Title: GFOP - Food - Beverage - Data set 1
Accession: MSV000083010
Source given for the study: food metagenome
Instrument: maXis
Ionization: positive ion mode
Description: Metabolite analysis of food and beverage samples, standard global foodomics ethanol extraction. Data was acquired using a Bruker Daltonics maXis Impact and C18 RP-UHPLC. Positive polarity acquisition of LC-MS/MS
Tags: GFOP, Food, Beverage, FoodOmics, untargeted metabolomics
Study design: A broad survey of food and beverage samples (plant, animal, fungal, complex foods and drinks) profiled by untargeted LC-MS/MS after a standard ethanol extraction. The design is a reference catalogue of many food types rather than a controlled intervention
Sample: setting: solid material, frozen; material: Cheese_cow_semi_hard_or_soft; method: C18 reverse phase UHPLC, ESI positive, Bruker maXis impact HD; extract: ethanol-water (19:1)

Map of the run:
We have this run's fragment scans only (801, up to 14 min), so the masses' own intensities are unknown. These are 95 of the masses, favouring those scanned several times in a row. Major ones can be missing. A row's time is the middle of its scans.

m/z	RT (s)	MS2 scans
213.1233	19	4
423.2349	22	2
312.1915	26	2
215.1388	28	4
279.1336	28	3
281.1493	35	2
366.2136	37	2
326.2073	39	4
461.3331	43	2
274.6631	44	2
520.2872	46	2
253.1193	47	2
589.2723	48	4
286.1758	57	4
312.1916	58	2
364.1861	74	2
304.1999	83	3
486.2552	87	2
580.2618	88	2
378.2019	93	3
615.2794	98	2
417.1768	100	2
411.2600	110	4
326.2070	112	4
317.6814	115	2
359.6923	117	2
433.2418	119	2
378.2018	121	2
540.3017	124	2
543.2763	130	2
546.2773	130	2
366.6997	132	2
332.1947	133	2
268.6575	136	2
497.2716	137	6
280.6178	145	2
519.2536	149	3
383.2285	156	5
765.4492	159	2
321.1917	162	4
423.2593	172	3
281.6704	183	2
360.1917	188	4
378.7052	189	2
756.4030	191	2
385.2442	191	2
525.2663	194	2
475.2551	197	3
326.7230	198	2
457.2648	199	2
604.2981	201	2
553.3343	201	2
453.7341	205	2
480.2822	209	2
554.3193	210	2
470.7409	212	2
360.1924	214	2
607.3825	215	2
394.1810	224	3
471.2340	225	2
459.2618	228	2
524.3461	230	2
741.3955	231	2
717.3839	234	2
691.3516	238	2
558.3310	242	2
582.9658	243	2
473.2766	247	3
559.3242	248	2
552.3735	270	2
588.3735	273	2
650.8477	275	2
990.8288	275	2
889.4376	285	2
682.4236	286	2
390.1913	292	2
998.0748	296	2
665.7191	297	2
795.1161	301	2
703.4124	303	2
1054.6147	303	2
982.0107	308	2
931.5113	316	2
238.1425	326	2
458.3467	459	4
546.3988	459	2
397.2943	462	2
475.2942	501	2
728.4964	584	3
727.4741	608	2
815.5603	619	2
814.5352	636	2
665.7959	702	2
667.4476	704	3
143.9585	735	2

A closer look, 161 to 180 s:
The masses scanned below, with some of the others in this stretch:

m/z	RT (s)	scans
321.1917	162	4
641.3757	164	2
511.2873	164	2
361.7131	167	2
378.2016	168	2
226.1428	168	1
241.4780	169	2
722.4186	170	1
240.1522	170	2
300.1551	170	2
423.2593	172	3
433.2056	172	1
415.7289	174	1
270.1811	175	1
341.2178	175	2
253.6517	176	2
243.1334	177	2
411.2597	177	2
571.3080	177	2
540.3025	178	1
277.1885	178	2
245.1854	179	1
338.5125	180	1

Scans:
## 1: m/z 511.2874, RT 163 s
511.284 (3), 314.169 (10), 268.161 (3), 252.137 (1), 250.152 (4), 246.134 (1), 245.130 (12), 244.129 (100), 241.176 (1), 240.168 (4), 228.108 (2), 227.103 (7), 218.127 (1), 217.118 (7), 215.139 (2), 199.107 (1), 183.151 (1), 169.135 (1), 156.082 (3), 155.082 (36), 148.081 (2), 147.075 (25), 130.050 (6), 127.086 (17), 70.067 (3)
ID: Ion C23H39N6O7+, likely [M+H]+ of C23H38N6O7; structure open. Confidence 0.91. Likely class: Polypeptides.
Candidates for C23H38N6O7 [M+H]+, with the chance of each: CC(C)CC(NC(=O)C1CCCN1C(=O)CN)C(=O)N1CCCC1C(=O)NC(CCC(N)=O)C(=O)O (in silico) (15%) | not listed (85%)

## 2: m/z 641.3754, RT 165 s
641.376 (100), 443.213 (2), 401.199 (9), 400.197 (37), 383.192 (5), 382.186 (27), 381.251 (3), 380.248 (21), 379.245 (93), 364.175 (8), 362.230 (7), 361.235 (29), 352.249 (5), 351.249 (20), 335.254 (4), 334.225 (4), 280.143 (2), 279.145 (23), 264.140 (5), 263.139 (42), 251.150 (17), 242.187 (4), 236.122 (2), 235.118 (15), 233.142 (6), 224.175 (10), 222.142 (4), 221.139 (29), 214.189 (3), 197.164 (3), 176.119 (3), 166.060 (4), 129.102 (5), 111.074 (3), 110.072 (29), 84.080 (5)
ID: Fragments: 400.197 C20H26N5O4+, 382.186 C20H24N5O3+, 379.245 C18H31N6O3+, 361.235 C18H29N6O2+, 263.139 C14H19N2O3+, 110.072 C5H8N3+. Ion C32H49N8O6+, likely [M+H]+ of C32H48N8O6; structure open. Confidence 0.90. Likely class: Polypeptides.
Candidates for C32H48N8O6 [M+H]+, with the chance of each: CCC(C)C(NC(=O)C(N)CCCCN)C(=O)NC(Cc1cnc[nH]1)C(=O)N1CCCC1C(=O)NC(Cc1ccccc1)C(=O)O (21%) | not listed (79%)

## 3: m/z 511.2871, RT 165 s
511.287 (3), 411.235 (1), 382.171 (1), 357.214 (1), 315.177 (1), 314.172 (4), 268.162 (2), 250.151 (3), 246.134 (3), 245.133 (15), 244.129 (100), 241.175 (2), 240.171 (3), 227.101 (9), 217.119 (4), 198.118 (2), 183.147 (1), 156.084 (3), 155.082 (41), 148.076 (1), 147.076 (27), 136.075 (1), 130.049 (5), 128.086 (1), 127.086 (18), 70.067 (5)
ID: Ion C23H39N6O7+, likely [M+H]+ of C23H38N6O7; structure open. Confidence 0.91. Likely class: Polypeptides.
Candidates for C23H38N6O7 [M+H]+, with the chance of each: CC(C)CC(NC(=O)C1CCCN1C(=O)CN)C(=O)N1CCCC1C(=O)NC(CCC(N)=O)C(=O)O (in silico) (15%) | not listed (85%)

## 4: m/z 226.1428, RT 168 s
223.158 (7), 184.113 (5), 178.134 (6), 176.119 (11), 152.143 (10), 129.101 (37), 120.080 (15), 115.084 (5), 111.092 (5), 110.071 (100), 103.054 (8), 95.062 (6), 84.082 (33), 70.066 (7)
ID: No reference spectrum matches. No confident formula. Mass differences fit C2H2O3 to 152.143. Fragments with one fitting formula: 152.143 C10H18N+.

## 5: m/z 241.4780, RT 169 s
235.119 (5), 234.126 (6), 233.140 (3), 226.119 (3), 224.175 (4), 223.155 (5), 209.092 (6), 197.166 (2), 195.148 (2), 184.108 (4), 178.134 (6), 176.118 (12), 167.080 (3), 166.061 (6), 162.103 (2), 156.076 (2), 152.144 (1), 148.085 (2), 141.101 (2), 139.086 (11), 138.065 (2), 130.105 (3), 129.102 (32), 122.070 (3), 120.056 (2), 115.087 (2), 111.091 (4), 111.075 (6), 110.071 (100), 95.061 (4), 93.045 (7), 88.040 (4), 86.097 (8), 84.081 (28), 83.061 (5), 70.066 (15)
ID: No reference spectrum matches. No confident formula.

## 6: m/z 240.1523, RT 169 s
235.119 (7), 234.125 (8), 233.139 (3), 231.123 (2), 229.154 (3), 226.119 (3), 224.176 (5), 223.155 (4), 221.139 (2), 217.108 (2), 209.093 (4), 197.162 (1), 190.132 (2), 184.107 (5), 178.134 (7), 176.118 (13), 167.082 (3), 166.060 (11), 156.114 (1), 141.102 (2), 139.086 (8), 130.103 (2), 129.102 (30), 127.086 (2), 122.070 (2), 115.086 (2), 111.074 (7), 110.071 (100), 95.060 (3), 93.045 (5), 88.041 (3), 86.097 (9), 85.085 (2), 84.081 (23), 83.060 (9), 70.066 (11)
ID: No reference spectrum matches. No confident formula. Fragments with one fitting formula: 110.071 C5H8N3+, 84.081 C5H10N+, 83.060 C4H7N2+. Possible markers: 110.071 (histidine immonium), 84.081 (lysine or pipecolate immonium).

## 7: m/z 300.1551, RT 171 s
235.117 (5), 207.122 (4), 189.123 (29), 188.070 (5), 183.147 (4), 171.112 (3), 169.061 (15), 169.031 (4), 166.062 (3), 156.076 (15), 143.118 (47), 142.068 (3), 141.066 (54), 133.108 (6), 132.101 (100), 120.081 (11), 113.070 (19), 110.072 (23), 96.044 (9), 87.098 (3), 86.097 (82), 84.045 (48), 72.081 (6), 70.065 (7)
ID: Ion C13H22N3O5+, likely [M+H]+ of C13H21N3O5; structure open. Confidence 0.85.
Candidates for C13H21N3O5 [M+H]+, with the chance of each: CC(C)CC(NC(=O)CNC(=O)C1CCC(=O)N1)C(=O)O (in silico) (15%) | not listed (85%)

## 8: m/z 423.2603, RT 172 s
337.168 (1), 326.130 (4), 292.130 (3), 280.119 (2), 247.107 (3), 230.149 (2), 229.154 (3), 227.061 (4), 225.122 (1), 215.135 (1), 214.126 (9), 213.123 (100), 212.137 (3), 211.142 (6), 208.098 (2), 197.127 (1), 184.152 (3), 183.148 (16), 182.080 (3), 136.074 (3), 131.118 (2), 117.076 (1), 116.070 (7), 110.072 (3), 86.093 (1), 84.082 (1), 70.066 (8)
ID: Ion C21H35N4O5+, likely [M+H]+ of C21H34N4O5; structure open. Confidence 0.97. Likely class: Polypeptides.
Candidates for C21H34N4O5 [M+H]+, with the chance of each: CCC(C)C(NC(=O)C1CCCN1)C(=O)N1CCCC1C(=O)N1CCCC1C(=O)O (in silico) (8%) | CC(C)CC(NC(=O)C1CCCN1)C(=O)N1CCCC1C(=O)N1CCCC1C(=O)O (in silico) (4%) | not listed (88%)

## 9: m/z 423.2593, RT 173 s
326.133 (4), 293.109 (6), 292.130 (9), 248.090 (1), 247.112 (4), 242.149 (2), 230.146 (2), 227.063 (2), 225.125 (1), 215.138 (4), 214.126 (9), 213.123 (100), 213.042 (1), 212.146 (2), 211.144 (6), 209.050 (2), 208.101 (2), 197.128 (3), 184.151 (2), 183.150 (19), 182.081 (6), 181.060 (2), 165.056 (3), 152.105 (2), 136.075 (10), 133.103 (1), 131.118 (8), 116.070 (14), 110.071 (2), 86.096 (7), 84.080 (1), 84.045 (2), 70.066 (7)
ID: Ion C21H35N4O5+, likely [M+H]+ of C21H34N4O5; structure open. Confidence 0.95. Likely class: Polypeptides.
Candidates for C21H34N4O5 [M+H]+, with the chance of each: CCC(C)C(NC(=O)C1CCCN1)C(=O)N1CCCC1C(=O)N1CCCC1C(=O)O (in silico) (8%) | CC(C)CC(NC(=O)C1CCCN1)C(=O)N1CCCC1C(=O)N1CCCC1C(=O)O (in silico) (4%) | not listed (88%)

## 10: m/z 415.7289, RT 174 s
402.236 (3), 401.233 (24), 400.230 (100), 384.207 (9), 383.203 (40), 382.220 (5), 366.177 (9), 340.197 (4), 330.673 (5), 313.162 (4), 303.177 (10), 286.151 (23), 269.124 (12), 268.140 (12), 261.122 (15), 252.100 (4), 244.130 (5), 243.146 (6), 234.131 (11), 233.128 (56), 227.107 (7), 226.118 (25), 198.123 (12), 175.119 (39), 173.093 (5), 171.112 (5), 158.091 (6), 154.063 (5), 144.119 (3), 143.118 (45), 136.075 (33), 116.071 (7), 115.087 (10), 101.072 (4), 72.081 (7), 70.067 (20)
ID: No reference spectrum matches. No confident formula. Fragments with one fitting formula: 143.118 C7H15N2O+, 136.075 C8H10NO+, 116.071 C5H10NO2+, 115.087 C5H11N2O+, 72.081 C4H10N+. Possible markers: 136.075 (tyrosine immonium).

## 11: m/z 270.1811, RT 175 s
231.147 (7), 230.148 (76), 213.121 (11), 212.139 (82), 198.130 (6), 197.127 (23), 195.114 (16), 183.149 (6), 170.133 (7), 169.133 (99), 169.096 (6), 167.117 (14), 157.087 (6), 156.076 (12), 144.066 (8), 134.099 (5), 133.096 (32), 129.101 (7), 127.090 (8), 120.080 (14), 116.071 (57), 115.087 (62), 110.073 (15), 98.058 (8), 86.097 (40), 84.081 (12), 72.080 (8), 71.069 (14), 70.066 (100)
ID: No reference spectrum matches. Ranked ion formulas (unconfirmed): C13H24N3O3+, score 0.30. Fragments with one fitting formula: 169.133 C9H17N2O+, 116.071 C5H10NO2+, 115.087 C5H11N2O+, 84.081 C5H10N+, 70.066 C4H8N+. Possible markers: 70.066 (proline immonium).

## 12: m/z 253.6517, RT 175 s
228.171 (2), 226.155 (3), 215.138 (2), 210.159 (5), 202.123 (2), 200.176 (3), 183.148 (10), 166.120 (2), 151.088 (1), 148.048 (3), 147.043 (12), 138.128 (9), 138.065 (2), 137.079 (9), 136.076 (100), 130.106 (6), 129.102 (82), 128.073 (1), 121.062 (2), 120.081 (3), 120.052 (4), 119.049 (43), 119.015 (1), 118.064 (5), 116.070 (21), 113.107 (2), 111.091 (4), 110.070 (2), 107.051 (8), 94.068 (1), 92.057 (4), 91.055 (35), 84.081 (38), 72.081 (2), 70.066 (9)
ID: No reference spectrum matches. No confident formula.

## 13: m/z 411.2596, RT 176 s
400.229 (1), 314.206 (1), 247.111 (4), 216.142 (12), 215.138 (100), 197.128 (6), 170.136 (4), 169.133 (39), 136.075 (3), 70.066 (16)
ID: Fragments: 215.138 C10H19N2O3+, 169.133 C9H17N2O+. Ion C20H35N4O5+, likely [M+H]+ of C20H34N4O5; structure open. Confidence 0.99.
Candidates for C20H34N4O5 [M+H]+, with the chance of each: CC(C)C(NC(=O)C1CCCN1C(=O)C(NC(=O)C1CCCN1)C(C)C)C(=O)O (in silico) (17%) | CC(C)C(NC(=O)C1CCCN1)C(=O)OC(=O)C(NC(=O)C1CCCN1)C(C)C (4%) | not listed (79%)

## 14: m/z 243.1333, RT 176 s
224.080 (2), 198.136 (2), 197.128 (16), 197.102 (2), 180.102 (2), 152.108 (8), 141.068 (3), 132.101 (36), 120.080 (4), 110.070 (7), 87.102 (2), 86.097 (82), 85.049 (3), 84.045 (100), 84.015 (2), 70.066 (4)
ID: Assigned product ions: 197.128 C10H17N2O2+, 132.101 C6H14NO2+, 86.097 C5H12N+, 84.045 C4H6NO+. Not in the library, but it fragments like Pyroglutamylvaline (CC(C)C(NC(=O)C1CCC(=O)N1)C(=O)O) offset by +14.0157 = +CH2. That gives C11H18N2O4 ([M+H]+). Probably one more CH2 (methylated form or homolog); the site is not known. The link is tentative.

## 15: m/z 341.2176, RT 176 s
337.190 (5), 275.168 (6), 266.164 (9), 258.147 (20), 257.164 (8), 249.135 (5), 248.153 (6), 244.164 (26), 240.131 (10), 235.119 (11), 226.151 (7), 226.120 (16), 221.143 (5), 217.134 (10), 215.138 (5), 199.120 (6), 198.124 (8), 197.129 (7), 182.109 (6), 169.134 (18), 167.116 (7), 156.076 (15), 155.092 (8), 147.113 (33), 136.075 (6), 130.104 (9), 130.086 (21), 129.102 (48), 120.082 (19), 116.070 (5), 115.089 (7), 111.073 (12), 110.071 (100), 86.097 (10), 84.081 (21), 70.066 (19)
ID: Ion C16H29N4O4+, likely [M+H]+ of C16H28N4O4; structure open. Confidence 0.89.
Candidates for C16H28N4O4 [M+H]+, with the chance of each: prolylprolyllysine, NCCCCC(NC(=O)C1CCCN1C(=O)C1CCCN1)C(=O)O (24%) | Pro-Lys-Pro, NCCCCC(NC(=O)C1CCCN1)C(=O)N1CCCC1C(=O)O (6%) | not listed (70%)

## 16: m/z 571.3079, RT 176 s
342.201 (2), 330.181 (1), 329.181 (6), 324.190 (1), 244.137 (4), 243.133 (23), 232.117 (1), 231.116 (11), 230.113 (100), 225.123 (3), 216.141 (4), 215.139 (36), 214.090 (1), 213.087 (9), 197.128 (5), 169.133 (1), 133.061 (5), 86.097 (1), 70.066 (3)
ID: Peaks explained: 243.133 C11H19N2O4+, 230.113 C9H16N3O4+, 215.139 C10H19N2O3+, 213.087 C9H13N2O4+, 197.128 C10H17N2O2+, 133.061 C4H9N2O3+. Ion C25H43N6O9+, likely [M+H]+ of C25H42N6O9; structure open. Confidence 0.99. Likely class: Polypeptides.
Candidates for C25H42N6O9 [M+H]+, with the chance of each: CCC(C)C(NC(=O)C(N)CCC(=O)O)C(=O)NC(C(=O)N1CCCC1C(=O)NC(CC(N)=O)C(=O)O)C(C)C (49%) | not listed (51%)

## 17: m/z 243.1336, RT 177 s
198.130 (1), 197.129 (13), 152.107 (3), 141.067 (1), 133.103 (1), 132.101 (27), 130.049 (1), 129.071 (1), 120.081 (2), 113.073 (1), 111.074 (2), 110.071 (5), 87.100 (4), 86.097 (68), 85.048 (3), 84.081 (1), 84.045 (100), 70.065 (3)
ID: Level 3: related to the [M+H]+ ion of Pyroglutamylvaline, CC(C)C(NC(=O)C1CCC(=O)N1)C(=O)O, with +CH2 (+14.0157 Da). So [M+H]+ of C11H18N2O4. Reads as one more CH2 (methylated form or homolog). The formula is firmer than the structure.

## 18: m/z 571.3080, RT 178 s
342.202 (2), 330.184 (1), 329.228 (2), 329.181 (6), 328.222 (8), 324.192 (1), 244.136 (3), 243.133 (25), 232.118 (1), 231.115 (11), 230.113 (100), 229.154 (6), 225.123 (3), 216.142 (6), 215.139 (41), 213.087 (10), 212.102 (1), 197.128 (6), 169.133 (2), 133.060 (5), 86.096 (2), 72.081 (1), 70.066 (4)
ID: Fragment formulas: 243.133 C11H19N2O4+, 230.113 C9H16N3O4+, 215.139 C10H19N2O3+. Ion C25H43N6O9+, likely [M+H]+ of C25H42N6O9; structure open. Confidence 0.99. Likely class: Polypeptides.
Candidates for C25H42N6O9 [M+H]+, with the chance of each: CCC(C)C(NC(=O)C(N)CCC(=O)O)C(=O)NC(C(=O)N1CCCC1C(=O)NC(CC(N)=O)C(=O)O)C(C)C (49%) | not listed (51%)

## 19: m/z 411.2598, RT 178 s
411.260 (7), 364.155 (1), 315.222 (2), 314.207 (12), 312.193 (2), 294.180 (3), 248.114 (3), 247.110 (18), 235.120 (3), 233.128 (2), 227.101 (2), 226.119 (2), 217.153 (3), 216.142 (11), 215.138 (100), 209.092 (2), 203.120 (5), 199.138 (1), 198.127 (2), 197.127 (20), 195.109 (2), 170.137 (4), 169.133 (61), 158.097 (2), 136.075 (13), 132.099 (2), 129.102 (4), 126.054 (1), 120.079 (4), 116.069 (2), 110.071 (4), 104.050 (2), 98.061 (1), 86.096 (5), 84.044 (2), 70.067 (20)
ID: Ion C20H35N4O5+, likely [M+H]+ of C20H34N4O5; structure open. Confidence 0.96.
Candidates for C20H34N4O5 [M+H]+, with the chance of each: CC(C)C(NC(=O)C1CCCN1C(=O)C(NC(=O)C1CCCN1)C(C)C)C(=O)O (in silico) (17%) | CC(C)C(NC(=O)C1CCCN1)C(=O)OC(=O)C(NC(=O)C1CCCN1)C(C)C (4%) | not listed (79%)

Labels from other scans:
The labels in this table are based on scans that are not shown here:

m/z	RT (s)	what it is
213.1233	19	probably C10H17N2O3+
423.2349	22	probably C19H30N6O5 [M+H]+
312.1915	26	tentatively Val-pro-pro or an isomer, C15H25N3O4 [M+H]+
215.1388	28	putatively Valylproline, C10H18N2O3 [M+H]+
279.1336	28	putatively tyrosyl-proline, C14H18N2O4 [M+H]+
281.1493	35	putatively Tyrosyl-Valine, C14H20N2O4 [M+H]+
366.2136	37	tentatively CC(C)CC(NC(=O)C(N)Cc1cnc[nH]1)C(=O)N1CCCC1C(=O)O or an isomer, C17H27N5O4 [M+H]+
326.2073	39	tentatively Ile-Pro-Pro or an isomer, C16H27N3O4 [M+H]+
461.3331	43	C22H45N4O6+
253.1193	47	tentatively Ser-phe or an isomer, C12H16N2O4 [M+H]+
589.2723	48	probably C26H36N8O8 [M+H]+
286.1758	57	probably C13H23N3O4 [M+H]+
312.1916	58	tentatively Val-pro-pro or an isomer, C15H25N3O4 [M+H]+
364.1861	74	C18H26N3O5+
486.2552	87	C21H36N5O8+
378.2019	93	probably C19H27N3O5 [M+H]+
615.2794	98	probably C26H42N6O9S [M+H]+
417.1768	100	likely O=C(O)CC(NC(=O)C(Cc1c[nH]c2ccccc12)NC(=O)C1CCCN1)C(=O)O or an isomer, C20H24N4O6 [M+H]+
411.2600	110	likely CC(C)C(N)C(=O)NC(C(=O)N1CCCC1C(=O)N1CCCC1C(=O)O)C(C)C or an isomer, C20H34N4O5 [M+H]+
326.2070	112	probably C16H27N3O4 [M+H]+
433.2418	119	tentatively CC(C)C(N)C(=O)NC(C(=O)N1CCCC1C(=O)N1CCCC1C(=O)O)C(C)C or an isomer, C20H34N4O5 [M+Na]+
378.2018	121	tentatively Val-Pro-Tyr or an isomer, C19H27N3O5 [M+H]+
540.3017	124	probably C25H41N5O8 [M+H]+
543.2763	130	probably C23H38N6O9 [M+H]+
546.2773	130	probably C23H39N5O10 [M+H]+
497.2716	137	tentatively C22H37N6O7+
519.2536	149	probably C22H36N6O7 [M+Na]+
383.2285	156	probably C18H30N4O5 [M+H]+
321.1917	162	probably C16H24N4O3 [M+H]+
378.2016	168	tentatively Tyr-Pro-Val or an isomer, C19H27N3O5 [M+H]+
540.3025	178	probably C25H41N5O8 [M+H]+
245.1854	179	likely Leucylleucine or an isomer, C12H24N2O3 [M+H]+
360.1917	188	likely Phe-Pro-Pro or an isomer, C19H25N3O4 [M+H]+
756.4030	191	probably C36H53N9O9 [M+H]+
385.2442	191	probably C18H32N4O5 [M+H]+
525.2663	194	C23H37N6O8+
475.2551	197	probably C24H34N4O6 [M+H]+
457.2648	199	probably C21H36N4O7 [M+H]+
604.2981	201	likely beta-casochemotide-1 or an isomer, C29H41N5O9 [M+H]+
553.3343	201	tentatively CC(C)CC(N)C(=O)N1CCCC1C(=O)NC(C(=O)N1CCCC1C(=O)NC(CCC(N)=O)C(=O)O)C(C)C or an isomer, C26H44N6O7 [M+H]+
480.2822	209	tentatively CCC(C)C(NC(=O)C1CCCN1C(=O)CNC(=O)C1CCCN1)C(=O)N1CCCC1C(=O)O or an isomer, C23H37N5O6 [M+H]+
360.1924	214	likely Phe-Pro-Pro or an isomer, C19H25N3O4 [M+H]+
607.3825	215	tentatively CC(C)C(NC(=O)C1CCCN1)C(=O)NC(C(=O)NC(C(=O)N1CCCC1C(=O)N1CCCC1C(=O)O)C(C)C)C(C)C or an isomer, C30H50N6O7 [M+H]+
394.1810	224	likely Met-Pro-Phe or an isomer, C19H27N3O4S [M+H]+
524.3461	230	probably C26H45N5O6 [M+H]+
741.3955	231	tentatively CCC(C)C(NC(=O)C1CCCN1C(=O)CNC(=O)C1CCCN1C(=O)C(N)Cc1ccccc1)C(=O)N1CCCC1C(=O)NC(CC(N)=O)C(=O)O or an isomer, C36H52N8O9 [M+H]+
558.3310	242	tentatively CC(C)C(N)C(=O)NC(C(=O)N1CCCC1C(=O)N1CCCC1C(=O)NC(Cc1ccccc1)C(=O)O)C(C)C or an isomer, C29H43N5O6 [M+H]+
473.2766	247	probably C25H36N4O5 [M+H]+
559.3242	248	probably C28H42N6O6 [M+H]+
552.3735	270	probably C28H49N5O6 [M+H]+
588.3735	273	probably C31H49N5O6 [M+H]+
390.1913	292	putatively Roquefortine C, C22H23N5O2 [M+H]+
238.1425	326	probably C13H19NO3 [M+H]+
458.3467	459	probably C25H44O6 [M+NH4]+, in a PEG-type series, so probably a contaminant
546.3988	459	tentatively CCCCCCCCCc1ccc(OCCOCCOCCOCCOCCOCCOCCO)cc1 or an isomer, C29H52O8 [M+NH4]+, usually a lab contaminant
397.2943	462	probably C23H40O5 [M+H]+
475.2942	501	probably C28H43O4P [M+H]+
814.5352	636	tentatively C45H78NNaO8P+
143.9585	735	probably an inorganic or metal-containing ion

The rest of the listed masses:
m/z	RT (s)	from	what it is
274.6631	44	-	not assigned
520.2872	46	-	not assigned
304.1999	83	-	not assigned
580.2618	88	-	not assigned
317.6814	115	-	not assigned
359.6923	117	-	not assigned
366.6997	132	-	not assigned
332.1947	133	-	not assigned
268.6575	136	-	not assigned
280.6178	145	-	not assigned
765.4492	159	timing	probably [2M+H]+ of the molecule that gives 383.2285 (C18H30N4O5)
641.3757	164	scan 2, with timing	probably [2M+H]+ of the molecule that gives 321.1917 (C16H24N4O3)
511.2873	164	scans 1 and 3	probably C23H38N6O7 [M+H]+
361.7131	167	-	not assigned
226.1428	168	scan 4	not assigned
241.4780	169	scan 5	not assigned
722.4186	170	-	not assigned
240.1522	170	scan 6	not assigned
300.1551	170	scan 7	probably C13H21N3O5 [M+H]+
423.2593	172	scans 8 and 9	probably C21H34N4O5 [M+H]+
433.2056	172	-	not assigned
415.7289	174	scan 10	not assigned
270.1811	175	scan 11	not assigned
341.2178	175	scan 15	probably C16H28N4O4 [M+H]+
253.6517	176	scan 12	not assigned
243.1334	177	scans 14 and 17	probably C11H18N2O4 [M+H]+
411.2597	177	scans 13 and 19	probably C20H34N4O5 [M+H]+
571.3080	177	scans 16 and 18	probably C25H42N6O9 [M+H]+
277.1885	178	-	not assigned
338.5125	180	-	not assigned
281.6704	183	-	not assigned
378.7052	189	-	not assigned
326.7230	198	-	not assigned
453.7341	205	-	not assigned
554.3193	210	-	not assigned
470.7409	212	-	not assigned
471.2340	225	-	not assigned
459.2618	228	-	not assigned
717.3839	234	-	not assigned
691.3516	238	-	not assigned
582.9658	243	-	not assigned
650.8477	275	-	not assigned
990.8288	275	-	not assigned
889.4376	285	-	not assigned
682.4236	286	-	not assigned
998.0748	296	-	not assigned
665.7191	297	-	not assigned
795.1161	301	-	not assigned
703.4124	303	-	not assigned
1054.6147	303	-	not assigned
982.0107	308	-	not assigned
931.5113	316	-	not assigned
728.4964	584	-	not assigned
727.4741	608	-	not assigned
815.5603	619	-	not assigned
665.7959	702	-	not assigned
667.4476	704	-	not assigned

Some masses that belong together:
- At 156 s, 2 masses probably come from one molecule, C18H30N4O5: 383.2285 [M+H]+ and 765.4492 [2M+H]+.
- At 162 s, 2 masses probably come from one molecule, C16H24N4O3: 321.1917 [M+H]+ and 641.3757 [2M+H]+.